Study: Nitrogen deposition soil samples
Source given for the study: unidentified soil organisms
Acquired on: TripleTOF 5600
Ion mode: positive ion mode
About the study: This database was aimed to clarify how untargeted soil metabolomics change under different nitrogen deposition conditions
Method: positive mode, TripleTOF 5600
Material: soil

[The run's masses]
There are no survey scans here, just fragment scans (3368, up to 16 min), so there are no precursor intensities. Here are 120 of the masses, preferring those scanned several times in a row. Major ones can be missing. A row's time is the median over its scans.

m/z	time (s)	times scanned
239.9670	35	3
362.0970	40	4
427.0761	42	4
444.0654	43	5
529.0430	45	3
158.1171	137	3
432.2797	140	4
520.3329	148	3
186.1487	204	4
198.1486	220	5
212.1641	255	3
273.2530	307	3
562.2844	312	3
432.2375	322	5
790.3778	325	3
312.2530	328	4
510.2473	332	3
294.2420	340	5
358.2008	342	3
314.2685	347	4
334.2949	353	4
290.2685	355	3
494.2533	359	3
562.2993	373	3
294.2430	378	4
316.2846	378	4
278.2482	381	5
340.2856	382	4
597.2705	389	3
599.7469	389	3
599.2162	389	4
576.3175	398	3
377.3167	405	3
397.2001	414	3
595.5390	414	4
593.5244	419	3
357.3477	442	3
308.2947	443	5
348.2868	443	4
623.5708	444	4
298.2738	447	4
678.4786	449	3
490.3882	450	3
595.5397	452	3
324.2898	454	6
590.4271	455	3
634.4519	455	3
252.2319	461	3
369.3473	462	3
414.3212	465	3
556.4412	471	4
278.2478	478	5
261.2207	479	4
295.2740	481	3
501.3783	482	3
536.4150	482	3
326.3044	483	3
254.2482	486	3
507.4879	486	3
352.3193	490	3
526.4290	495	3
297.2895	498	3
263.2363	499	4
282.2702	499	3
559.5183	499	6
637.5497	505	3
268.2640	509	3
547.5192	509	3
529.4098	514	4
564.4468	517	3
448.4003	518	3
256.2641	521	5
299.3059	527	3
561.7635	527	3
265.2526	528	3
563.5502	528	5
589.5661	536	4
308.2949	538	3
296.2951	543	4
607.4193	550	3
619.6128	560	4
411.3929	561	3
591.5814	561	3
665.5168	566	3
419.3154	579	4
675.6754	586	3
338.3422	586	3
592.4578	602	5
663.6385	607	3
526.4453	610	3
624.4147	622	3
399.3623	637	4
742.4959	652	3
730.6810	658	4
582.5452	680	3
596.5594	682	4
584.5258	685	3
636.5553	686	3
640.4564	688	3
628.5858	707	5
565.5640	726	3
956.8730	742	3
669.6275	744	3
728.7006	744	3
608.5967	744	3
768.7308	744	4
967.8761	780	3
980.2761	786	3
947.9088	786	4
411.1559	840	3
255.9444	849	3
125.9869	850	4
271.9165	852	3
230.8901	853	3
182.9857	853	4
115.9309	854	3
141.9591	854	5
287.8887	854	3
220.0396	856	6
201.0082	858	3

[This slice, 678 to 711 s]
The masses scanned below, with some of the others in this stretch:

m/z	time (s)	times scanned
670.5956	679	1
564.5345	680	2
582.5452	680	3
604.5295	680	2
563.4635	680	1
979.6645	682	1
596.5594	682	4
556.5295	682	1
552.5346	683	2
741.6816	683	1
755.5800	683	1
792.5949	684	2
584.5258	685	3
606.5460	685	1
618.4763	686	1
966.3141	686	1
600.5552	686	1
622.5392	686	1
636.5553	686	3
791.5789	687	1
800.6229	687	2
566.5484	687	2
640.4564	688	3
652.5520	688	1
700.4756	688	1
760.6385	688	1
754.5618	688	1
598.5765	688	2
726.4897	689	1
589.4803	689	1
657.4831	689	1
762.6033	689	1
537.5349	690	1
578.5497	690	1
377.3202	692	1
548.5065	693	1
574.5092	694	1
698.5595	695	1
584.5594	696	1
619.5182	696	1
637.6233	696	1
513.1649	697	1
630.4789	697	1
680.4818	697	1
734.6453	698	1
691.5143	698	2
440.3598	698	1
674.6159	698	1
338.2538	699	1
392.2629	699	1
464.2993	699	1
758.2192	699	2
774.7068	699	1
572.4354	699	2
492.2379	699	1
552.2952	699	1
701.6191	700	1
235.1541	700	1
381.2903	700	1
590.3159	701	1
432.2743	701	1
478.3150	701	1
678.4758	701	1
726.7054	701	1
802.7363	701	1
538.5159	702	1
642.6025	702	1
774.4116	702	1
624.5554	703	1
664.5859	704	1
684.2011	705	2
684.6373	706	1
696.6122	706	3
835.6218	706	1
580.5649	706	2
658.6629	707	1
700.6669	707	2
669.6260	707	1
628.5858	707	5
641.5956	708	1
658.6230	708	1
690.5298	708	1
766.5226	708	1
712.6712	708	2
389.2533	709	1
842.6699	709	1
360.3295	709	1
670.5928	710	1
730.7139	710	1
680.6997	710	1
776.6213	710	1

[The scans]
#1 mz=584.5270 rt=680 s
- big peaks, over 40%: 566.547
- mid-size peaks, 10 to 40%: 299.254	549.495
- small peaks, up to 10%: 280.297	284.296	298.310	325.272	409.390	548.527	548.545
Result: Composition C35H70NO5+; not identified further. This scan alone may not settle the call. Some main peaks are unassigned, so the spectrum may be mixed.

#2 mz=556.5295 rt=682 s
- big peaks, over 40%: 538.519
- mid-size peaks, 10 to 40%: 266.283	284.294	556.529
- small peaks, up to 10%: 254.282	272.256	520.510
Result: Losses from the precursor: H2O to 538.519. Fragment formulas: 538.519 C34H68NO3+, 520.510 C34H66NO2+, 284.294 C18H38NO+, 266.283 C18H36N+. Probably Cer 34:0;O3, C34H69NO4, as [M+H]+.

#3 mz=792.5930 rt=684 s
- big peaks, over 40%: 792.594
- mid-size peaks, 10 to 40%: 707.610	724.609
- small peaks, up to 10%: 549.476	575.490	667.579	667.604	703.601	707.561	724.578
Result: Composition C44H83NNaO9+; not identified further. This ion alone may not settle the call.

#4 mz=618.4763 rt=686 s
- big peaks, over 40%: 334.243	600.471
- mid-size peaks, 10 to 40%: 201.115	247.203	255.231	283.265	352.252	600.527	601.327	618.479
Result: Assigned product ions: 600.471 C34H66NO5S+, 334.243 C17H36NO3S+. C34H68NO6S+; most likely C34H67NO6S as [M+H]+. No structure assigned. Class: Fatty Acyls.

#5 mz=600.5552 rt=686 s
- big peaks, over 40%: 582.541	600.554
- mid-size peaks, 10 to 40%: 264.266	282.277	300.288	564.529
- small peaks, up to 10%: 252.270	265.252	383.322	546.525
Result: Best ion formula, uncertain: C36H74NO5+. This ion alone may not settle the call.

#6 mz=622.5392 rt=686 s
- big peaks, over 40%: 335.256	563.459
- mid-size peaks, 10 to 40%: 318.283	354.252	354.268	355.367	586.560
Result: Best ion formula, uncertain: C38H72NO5+.

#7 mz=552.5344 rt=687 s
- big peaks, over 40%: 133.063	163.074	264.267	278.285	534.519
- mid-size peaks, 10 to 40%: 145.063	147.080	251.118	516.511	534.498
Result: Composition C35H70NO3+; not identified further. This scan alone may not settle the call.

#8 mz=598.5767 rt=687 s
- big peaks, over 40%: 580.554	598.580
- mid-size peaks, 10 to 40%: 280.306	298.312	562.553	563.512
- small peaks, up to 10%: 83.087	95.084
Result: Losses from the precursor: 2 H2O to 562.553. Fragments: 562.553 C37H72NO2+, 298.312 C19H40NO+. Composition C37H76NO4+; not identified further. Some main peaks are unassigned, so the spectrum may be mixed.

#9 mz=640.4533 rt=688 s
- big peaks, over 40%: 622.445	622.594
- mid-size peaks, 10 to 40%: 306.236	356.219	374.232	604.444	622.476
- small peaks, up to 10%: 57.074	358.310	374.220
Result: Comes out with scan 4, and together they fit one molecule, C34H67NO6S, as [M+H]+ there and [M+Na]+ here. That would make the ion C34H67NNaO6S+.

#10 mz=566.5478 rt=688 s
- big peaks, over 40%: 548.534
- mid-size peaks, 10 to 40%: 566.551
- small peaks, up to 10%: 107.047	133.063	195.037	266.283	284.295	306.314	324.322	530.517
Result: Composition C36H72NO3+; not identified further. This scan alone may not settle the call.

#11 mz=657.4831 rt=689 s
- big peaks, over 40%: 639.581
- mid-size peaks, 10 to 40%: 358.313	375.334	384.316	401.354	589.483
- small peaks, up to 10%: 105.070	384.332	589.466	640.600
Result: Composition C39H70KO5+; not identified further. This ion alone may not settle the call. Some main peaks are unassigned, so the spectrum may be mixed.

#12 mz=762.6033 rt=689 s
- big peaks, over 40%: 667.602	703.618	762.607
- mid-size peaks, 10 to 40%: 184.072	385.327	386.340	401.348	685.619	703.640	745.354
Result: Tentatively the lipid PC 34:0 (C42H84NO8P, [M+H]+). This scan alone may not settle the call.

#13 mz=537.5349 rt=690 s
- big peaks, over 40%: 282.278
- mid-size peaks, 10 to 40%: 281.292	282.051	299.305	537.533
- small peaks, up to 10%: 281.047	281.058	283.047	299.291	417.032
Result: [M+H]+ of C34H68N2O2; a weak lead is N-[2-(hexadecanoylamino)ethyl]hexadecanamide, CCCCCCCCCCCCCCCC(=O)NCCNC(=O)CCCCCCCCCCCCCCC or something close to it. Class: Fatty Acyls. This scan alone may not settle the call.

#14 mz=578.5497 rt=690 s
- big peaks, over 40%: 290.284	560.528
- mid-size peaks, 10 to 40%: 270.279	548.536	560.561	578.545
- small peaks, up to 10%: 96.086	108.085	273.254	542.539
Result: C37H72NO3+; most likely C37H71NO3 as [M+H]+. No structure assigned. This scan alone may not settle the call.

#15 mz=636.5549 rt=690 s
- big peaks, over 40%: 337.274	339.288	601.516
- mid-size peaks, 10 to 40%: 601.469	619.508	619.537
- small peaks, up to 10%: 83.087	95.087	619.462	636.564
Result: [M+NH4]+ of DG 18:1_18:2, C39H70O5 (rule-based lipid annotation).

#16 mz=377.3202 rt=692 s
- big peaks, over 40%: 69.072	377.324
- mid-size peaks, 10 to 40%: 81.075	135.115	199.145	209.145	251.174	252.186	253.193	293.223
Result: Best ion formula, uncertain: C28H41+.

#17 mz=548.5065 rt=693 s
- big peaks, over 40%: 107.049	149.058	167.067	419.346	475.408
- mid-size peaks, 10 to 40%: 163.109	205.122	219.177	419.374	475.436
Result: Composition C35H66NO3+; not identified further. This scan alone may not settle the call. Some main peaks are unassigned, so the spectrum may be mixed.

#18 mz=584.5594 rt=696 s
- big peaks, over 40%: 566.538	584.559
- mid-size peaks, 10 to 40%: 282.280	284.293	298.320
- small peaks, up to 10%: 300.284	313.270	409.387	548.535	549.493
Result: Fragment formulas: 284.293 C18H38NO+, 282.280 C18H36NO+. Best ion formula, uncertain: C36H74NO4+. Some main peaks are unassigned, so the spectrum may be mixed.

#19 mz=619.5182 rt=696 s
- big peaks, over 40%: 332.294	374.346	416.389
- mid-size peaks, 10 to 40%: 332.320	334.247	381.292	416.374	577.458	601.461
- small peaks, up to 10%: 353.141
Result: Fragment formulas: 416.389 C28H50NO+, 381.292 C25H37N2O+, 332.294 C22H38NO+. C41H67N2O2+; most likely C41H66N2O2 as [M+H]+. No structure assigned. Class: Benzene and substituted derivatives.
Structure candidates for C41H66N2O2 [M+H]+, most likely first: CCCCCCCCCCCCCCCC(=O)N(C(=O)Nc1c(C(C)C)cccc1C(C)C)c1c(C(C)C)cccc1C(C)C (in silico) (16%); none of these (84%)

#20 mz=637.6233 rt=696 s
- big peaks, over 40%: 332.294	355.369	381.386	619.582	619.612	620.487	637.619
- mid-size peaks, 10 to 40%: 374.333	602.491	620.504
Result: Losses from the precursor: H2O to 619.612. Tentative formulas, best first: C40H81N2O3+ 0.89. The first would be C40H80N2O3 as [M+H]+. If C40H81N2O3+: peaks explained: 619.612 C40H79N2O2+, 381.386 C24H49N2O+, 332.294 C22H38NO+. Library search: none.

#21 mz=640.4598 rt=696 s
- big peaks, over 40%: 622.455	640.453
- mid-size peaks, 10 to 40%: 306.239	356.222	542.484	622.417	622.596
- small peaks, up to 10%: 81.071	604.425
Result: Elutes with scan 4, and together they fit one molecule, C34H67NO6S, as [M+H]+ there and [M+Na]+ here. Going by this scan only: Losses from the precursor: H3PO4 to 542.484. Fragments with one fitting formula: 81.071 C6H9+. No confident formula. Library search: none.

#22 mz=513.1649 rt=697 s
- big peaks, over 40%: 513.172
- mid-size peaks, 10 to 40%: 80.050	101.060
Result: Best ion formula, uncertain: C29H30KO6+. This ion alone may not settle the call.

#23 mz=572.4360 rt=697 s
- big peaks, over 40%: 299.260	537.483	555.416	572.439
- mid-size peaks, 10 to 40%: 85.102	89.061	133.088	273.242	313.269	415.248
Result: Fragment formulas: 555.416 C28H59O10+, 299.260 C18H35O3+, 89.061 C4H9O2+. Best ion formula, uncertain: C28H62NO10+.

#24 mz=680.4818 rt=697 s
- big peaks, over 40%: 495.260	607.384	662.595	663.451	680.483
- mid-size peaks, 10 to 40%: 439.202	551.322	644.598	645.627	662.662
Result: Best ion formula, uncertain: C42H67NO4P+.

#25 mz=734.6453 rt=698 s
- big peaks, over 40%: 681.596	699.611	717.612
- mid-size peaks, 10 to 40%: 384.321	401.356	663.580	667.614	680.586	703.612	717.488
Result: Losses from the precursor: H2O + NH3 to 699.611. No confident formula. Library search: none.

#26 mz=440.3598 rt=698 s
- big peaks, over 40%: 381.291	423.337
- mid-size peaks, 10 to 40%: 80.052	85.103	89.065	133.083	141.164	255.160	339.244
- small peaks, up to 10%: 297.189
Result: Losses from the precursor: NH3 to 423.337. Tentative formulas, best first: C28H46N3O+ 0.66; C26H47N3NaO+ 0.14. The first would be C28H45N3O as [M+H]+. If C28H46N3O+: peaks explained: 423.337 C28H43N2O+, 381.291 C25H37N2O+, 339.244 C22H31N2O+, 141.164 C10H21+. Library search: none.

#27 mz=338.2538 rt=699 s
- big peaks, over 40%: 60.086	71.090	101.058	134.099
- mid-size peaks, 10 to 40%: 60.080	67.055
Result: Fragments with one fitting formula: 67.055 C5H7+, 60.080 C3H10N+. No confident formula. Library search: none.

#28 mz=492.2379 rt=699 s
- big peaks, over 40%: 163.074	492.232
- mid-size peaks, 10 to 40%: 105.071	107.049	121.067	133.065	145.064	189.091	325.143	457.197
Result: Fragments with one fitting formula: 105.071 C8H9+. No confident formula. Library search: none.

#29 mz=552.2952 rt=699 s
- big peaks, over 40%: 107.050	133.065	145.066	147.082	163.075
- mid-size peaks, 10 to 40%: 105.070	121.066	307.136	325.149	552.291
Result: Best ion formula, uncertain: C32H42NO7+. This scan alone may not settle the call.

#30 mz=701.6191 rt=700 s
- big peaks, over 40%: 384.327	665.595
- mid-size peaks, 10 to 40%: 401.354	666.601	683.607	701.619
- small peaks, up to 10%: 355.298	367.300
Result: Losses from the precursor: H2O to 683.607, 2 H2O to 665.595. Assigned ions: 665.595 C44H77N2O2+, 384.327 C26H42NO+. [M+H]+ of C44H80N2O4; a weak lead is CCCCCCC(O)CCCCCCCCCCC(=O)NCc1cccc(CNC(=O)CCCCCCCCCCC(O)CCCCCC)c1 or something close to it. Class: Fatty Acyls.

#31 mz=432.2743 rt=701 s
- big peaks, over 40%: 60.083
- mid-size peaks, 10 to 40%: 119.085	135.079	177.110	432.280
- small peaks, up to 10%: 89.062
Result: Composition C25H38NO5+; not identified further. This ion alone may not settle the call. Some main peaks are unassigned, so the spectrum may be mixed.

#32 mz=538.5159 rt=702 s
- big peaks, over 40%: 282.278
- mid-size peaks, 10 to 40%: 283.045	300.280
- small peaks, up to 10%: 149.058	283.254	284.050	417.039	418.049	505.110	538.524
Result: Composition C34H68NO3+; not identified further. This scan alone may not settle the call.

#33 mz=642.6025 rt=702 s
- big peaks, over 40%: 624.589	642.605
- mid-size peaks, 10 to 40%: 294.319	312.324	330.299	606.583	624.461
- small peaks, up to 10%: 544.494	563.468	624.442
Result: Assigned ions: 624.589 C39H78NO4+, 606.583 C39H76NO3+, 330.299 C19H40NO3+, 312.324 C20H42NO+. Lipid Cer 39:0;O4 (C39H79NO5, [M+H]+); chains and positions are not fixed.

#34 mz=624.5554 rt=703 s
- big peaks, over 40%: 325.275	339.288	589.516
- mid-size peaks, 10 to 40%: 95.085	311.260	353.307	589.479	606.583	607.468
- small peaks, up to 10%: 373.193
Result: Fragments: 589.516 C38H69O4+, 325.275 C20H37O3+. [M+NH4]+ of DG 17:1_18:1, C38H70O5 (rule-based lipid annotation).

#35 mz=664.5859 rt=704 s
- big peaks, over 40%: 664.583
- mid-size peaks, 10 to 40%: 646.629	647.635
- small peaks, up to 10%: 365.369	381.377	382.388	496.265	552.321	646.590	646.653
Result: Comes out with scan 33, and the two masses fit one molecule, C39H79NO5, as [M+H]+ there and [M+Na]+ here. That would make the ion C39H79NNaO5+.

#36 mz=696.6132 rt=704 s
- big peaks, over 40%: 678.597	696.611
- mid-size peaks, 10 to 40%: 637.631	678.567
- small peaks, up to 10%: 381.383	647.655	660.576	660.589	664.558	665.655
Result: Best ion formula, uncertain: C42H82NO6+. This scan alone may not settle the call.

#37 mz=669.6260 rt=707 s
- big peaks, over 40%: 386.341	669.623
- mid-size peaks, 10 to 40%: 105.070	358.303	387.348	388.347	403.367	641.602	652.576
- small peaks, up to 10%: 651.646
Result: Best ion formula, uncertain: C42H82N2NaO2+. This ion alone may not settle the call.

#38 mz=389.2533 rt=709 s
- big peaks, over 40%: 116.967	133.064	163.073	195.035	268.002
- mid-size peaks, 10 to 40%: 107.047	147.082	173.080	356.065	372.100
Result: No confident formula. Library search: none.

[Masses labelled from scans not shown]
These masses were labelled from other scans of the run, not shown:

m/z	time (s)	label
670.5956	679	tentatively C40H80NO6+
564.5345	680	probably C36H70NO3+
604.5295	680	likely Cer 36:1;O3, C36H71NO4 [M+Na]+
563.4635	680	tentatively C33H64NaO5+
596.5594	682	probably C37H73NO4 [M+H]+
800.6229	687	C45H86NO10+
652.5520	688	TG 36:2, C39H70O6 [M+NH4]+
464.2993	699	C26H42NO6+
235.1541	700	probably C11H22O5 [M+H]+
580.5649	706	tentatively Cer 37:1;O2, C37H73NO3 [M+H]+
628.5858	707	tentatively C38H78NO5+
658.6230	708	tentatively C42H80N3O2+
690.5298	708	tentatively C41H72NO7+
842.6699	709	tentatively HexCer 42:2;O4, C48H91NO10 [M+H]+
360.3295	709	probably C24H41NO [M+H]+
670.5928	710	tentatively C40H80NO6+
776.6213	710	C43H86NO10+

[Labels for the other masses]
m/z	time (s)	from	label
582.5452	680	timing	probably [M+H]+ of the molecule that gives 604.5295 (likely Cer 36:1;O3)
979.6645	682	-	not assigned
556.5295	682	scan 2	likely Cer 34:0;O3, C34H69NO4 [M+H]+
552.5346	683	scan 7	probably C35H70NO3+
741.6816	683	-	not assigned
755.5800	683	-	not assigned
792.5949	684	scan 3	probably C44H83NNaO9+
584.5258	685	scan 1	probably C35H70NO5+ (the spectrum may be mixed)
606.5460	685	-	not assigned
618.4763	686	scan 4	probably C34H67NO6S [M+H]+
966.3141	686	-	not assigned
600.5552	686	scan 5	tentatively C36H74NO5+
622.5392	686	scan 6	tentatively C38H72NO5+
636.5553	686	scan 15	DG 18:1_18:2, C39H70O5 [M+NH4]+
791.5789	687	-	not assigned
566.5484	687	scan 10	probably C36H72NO3+
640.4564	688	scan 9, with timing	probably [M+Na]+ of the molecule that gives 618.4763 (C34H67NO6S)
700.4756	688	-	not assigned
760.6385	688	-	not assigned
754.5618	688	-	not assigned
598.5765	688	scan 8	probably C37H76NO4+ (the spectrum may be mixed)
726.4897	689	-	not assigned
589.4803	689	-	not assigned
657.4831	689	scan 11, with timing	probably [M+K]+ of the molecule that gives 636.5553 (DG 18:1_18:2)
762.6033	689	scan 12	tentatively PC 34:0, C42H84NO8P [M+H]+
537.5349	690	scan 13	tentatively N-[2-(hexadecanoylamino)ethyl]hexadecanamide or an isomer, C34H68N2O2 [M+H]+, usually a lab contaminant
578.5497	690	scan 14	probably C37H71NO3 [M+H]+
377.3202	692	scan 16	tentatively C28H41+
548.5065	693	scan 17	probably C35H66NO3+ (the spectrum may be mixed)
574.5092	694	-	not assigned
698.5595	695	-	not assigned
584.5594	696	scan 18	tentatively C36H74NO4+ (the spectrum may be mixed)
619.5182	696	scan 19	probably C41H66N2O2 [M+H]+
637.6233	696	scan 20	not assigned
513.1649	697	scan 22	tentatively C29H30KO6+
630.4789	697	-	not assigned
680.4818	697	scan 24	tentatively C42H67NO4P+
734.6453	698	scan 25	not assigned
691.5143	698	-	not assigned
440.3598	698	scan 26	not assigned
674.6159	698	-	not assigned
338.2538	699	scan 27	not assigned
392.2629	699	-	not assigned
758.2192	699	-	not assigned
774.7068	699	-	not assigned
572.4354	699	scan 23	tentatively C28H62NO10+
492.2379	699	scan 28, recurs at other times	not assigned (perhaps background, or a peak's tail)
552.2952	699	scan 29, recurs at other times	tentatively C32H42NO7+ (perhaps background, or a peak's tail)
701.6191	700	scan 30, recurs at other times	tentatively CCCCCCC(O)CCCCCCCCCCC(=O)NCc1cccc(CNC(=O)CCCCCCCCCCC(O)CCCCCC)c1 or an isomer, C44H80N2O4 [M+H]+, usually a lab contaminant (perhaps background, or a peak's tail)
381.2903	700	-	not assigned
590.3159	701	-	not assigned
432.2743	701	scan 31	probably C25H38NO5+ (the spectrum may be mixed)
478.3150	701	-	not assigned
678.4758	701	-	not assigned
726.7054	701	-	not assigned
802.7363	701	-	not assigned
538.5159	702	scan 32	probably C34H68NO3+
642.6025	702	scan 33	Cer 39:0;O4, C39H79NO5 [M+H]+
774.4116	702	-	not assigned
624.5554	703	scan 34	DG 17:1_18:1, C38H70O5 [M+NH4]+
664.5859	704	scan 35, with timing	probably [M+Na]+ of the molecule that gives 642.6025 (Cer 39:0;O4)
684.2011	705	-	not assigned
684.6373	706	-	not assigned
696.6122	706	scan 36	tentatively C42H82NO6+
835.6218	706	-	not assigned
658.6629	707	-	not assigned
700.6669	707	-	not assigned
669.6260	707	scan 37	tentatively C42H82N2NaO2+
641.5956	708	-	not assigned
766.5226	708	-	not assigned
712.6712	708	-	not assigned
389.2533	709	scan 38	not assigned
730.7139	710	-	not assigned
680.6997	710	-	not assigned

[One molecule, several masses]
- At 680 s, 2 masses probably come from one molecule, likely Cer 36:1;O3 (C36H71NO4): 604.5295 [M+Na]+ and 582.5452 [M+H]+.
- At 686 s, 2 masses probably come from one molecule, C34H67NO6S: 618.4763 [M+H]+ and 640.4564 [M+Na]+.
- At 686 s, 2 masses probably come from one molecule, DG 18:1_18:2 (C39H70O5): 636.5553 [M+NH4]+ and 657.4831 [M+K]+.
- At 702 s, 2 masses probably come from one molecule, Cer 39:0;O4 (C39H79NO5): 642.6025 [M+H]+ and 664.5859 [M+Na]+.